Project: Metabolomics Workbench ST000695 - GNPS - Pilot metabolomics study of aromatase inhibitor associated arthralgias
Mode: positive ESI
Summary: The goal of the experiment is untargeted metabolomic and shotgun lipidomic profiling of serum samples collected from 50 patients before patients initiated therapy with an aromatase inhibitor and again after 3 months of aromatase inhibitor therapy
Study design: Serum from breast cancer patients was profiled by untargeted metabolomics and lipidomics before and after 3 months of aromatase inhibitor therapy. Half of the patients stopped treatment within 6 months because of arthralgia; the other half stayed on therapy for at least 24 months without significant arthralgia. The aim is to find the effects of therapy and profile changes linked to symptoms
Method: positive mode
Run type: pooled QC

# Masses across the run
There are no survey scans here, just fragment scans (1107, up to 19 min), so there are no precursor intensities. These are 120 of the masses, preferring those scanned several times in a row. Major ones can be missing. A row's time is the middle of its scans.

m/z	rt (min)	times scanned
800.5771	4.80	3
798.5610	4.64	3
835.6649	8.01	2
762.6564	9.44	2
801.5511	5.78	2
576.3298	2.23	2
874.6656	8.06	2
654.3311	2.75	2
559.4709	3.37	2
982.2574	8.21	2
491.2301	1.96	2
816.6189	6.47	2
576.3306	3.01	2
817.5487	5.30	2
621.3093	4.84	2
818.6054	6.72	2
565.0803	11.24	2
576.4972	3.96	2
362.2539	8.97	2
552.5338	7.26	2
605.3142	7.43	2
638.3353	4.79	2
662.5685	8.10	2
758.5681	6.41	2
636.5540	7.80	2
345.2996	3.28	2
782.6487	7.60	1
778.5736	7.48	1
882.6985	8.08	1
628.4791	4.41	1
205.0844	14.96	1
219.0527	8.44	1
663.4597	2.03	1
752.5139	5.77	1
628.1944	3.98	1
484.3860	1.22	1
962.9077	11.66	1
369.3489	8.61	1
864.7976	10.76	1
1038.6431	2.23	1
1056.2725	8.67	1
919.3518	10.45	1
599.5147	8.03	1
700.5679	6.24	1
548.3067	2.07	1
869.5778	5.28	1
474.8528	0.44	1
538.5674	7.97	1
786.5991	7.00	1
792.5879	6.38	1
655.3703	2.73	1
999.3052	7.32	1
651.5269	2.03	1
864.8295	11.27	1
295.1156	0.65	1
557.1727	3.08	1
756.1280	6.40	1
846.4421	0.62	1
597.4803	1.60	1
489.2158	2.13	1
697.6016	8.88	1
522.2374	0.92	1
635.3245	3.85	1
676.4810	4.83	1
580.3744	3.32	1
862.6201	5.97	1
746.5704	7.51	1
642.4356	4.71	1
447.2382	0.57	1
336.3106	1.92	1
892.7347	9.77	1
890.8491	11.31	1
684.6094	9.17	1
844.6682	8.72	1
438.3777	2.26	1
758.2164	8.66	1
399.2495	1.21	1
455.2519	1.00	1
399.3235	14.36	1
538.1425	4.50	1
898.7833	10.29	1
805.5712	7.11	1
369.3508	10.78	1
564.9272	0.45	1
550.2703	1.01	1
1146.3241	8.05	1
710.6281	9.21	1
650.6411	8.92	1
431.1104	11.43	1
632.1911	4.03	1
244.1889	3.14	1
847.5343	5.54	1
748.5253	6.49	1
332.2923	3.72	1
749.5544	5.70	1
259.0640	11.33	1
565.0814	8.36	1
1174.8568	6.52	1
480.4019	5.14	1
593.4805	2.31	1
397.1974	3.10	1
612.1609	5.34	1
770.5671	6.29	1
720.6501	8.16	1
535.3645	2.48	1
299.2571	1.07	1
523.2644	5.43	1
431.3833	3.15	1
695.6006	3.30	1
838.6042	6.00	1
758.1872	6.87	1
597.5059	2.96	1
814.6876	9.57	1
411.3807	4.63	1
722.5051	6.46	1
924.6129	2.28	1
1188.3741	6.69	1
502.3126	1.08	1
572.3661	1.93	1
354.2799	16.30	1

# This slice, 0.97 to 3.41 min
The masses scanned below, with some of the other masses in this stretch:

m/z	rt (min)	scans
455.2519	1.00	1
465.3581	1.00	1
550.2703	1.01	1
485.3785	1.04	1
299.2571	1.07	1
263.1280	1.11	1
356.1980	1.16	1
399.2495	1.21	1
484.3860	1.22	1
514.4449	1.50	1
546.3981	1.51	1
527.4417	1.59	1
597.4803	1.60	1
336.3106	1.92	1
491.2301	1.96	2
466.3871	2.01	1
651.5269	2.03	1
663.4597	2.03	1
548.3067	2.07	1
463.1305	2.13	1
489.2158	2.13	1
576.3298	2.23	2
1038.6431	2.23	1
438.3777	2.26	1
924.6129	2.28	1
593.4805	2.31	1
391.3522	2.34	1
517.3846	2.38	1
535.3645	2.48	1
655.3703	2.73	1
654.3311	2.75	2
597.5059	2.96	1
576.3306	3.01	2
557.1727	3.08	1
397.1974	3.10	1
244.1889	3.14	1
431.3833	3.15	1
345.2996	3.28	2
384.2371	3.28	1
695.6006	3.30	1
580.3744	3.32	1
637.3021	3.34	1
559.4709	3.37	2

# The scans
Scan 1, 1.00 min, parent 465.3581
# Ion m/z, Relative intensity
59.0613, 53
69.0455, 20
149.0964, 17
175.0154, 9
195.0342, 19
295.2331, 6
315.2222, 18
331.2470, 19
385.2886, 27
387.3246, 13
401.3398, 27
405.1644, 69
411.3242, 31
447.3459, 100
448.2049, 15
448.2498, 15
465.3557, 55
Fragments with one fitting formula: 69.0455 C3H5N2+, 59.0613 C2H7N2+. Formula: undetermined. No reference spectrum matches.

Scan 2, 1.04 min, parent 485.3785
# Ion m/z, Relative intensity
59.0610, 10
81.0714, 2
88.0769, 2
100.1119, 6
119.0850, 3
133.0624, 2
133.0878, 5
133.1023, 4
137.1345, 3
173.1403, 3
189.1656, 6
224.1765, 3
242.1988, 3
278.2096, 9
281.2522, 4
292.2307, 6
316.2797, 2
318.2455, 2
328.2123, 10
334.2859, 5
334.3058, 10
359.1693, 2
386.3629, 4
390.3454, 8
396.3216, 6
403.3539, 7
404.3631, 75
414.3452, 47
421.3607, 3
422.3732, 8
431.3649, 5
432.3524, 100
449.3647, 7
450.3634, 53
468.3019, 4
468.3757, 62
Fragments with one fitting formula: 100.1119 C6H14N+, 59.0610 C2H7N2+. Formula: undetermined. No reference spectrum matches.

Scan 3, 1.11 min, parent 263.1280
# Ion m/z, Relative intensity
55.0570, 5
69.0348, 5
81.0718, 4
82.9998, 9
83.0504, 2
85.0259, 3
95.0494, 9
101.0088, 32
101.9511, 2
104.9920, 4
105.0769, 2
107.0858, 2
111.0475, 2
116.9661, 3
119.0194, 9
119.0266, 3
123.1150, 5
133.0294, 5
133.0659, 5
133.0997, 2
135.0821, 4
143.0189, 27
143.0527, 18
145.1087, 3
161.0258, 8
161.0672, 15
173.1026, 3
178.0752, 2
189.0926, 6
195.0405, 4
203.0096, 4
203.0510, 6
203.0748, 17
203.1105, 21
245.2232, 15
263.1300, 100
Fragments with one fitting formula: 173.1026 C6H13N4O2+, 107.0858 C8H11+, 83.0504 C5H7O+. Formula: undetermined. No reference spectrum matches.

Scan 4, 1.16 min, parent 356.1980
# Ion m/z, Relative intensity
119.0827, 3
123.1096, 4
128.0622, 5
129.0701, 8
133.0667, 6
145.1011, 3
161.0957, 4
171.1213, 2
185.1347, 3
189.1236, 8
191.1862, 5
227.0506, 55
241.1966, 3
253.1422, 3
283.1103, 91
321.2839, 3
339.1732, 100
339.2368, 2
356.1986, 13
Mass differences fit NH3 to 339.1732. Formula candidates: C17H30N3O3S+ 0.69. If right, neutral C17H29N3O3S, [M+H]+. Under C17H30N3O3S+: assigned product ions: 339.1732 C17H27N2O3S+, 283.1103 C13H19N2O3S+, 227.0506 C9H11N2O3S+, 189.1236 C8H17N2O3+, 129.0701 C10H9+. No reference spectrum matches.

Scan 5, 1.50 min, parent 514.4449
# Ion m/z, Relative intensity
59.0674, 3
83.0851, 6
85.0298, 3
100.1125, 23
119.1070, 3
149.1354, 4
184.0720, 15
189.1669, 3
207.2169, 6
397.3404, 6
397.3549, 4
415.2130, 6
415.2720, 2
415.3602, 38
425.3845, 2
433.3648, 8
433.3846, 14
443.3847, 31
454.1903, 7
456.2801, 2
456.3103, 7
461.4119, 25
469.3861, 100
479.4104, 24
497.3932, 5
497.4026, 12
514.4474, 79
Mass differences fit H2O + NH3 to 479.4104. Fragments with one fitting formula: 100.1125 C6H14N+, 83.0851 C6H11+. Formula: undetermined. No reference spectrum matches.

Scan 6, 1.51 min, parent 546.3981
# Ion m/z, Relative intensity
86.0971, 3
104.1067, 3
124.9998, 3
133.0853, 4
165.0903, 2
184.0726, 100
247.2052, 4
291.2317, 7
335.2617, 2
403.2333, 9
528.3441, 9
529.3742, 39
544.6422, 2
Mass differences fit NH3 to 529.3742. Formula: undetermined. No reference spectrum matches.

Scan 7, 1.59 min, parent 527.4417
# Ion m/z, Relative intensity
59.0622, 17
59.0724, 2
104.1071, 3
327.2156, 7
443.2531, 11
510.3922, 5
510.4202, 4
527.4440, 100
Mass differences fit NH3 to 510.4202. Fragments with one fitting formula: 104.1071 C5H14NO+. Often a marker: 104.1071 (choline); isomers are possible. Formula: undetermined. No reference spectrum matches.

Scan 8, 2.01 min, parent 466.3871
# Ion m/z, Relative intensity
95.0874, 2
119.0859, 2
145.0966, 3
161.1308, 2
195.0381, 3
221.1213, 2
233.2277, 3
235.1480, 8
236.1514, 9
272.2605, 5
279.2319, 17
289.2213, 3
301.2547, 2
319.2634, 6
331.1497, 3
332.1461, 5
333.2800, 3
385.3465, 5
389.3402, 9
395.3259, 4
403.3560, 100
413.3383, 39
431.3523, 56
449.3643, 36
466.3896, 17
Tentatively the lipid FA 28:4;O2 (C28H48O4, [M+NH4]+). (p = 0.58).
Annotated peaks: 235.1480 = C18H19+; 272.2605 = C16H34NO2+; 279.2319 = C18H31O2+; 319.2634 = C21H35O2+; 385.3465 = C27H45O+; 389.3402 = C26H45O2+ (C2H7NO2 lost); 403.3560 = C27H47O2+ (CH5NO2 lost); 431.3523 = C28H47O3+ (H2O + NH3 lost); 449.3643 = C28H49O4+ (NH3 lost); 466.3896 = C28H52NO4+ (precursor)

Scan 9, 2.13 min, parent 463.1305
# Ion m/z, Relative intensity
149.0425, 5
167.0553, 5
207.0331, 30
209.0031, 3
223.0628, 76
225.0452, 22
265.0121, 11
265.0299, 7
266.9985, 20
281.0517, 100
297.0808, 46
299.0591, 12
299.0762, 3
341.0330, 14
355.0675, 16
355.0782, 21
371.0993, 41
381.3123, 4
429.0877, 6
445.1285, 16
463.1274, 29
Formula: undetermined. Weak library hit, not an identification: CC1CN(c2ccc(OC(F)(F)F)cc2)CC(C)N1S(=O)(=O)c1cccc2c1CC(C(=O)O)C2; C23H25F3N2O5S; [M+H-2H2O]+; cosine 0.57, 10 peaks.

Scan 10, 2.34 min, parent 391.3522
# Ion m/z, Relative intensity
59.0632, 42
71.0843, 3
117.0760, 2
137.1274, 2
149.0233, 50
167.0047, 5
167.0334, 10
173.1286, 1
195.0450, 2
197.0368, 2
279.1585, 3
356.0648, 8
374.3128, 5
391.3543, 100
Composition C21H47N2O4+; not identified further. Another ion of the same compound would help confirm this.

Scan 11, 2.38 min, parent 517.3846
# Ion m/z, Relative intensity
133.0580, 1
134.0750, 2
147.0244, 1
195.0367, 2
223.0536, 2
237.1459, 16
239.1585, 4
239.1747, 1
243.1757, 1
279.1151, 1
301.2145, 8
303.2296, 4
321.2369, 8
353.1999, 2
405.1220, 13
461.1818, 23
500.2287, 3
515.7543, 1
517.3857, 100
Tentative composition C30H54NaO5+.

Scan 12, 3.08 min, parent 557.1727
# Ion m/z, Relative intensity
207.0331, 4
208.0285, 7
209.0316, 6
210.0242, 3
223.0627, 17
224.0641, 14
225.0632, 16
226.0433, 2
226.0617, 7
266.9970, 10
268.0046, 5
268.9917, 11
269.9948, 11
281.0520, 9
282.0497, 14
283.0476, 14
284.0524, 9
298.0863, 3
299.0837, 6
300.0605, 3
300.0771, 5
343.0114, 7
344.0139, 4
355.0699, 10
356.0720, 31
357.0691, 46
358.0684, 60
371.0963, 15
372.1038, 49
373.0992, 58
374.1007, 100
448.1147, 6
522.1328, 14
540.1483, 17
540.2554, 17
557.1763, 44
Mass differences fit NH3 to 540.1483. Formula candidates: C31H29N2O6S+ 0.10. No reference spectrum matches.

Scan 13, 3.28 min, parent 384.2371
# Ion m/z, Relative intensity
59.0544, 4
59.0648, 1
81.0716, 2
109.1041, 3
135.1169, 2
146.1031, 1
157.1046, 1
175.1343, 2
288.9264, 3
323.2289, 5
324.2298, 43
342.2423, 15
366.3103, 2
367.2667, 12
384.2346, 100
Formula candidates: C20H34NO6+ 0.20. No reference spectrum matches.

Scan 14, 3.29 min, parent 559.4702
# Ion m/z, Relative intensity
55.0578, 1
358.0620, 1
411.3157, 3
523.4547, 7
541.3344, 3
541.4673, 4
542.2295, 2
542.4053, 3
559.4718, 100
Tentative composition C36H63O4+.

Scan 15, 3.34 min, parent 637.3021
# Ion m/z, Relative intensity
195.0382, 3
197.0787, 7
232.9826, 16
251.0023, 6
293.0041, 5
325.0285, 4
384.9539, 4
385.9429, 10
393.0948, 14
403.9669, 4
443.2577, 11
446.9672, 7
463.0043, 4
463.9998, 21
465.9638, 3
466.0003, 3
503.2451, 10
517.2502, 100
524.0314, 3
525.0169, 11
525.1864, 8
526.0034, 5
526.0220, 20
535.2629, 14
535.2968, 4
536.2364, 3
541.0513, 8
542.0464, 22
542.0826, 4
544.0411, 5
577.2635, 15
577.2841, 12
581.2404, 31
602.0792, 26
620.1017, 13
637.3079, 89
Mass differences fit C4H8 to 581.2404, C2H4O2 to 577.2841. Formula: undetermined. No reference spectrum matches.

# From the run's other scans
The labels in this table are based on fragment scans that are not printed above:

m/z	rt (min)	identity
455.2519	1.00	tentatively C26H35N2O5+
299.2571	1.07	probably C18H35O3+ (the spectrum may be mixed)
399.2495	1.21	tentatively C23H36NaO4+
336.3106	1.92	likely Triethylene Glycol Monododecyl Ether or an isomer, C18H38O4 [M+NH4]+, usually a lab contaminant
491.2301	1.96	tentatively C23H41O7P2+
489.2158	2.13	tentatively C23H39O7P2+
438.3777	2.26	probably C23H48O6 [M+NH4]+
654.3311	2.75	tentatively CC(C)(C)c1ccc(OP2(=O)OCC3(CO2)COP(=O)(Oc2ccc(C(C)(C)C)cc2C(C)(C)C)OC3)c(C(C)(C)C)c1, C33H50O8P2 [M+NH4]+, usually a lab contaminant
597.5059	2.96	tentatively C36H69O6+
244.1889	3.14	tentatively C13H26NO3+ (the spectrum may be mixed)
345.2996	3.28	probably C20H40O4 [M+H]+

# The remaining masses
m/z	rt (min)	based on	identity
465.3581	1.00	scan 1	not assigned
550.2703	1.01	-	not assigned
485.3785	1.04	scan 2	not assigned
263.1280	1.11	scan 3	not assigned
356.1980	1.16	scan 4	not assigned
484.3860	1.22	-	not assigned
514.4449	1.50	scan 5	not assigned
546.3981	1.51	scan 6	not assigned
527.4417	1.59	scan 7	not assigned
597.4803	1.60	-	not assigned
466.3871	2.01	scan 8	tentatively FA 28:4;O2, C28H48O4 [M+NH4]+
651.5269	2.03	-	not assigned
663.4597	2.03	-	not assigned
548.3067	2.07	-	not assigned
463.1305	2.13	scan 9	not assigned
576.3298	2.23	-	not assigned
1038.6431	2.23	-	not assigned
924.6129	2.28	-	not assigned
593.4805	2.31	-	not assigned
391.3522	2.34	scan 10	probably C21H47N2O4+
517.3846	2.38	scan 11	tentatively C30H54NaO5+
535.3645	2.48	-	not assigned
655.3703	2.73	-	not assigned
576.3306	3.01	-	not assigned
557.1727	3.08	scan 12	not assigned
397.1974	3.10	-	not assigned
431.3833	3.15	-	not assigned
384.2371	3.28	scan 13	not assigned
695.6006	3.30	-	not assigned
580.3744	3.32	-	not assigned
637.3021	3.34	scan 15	not assigned
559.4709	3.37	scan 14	tentatively C36H63O4+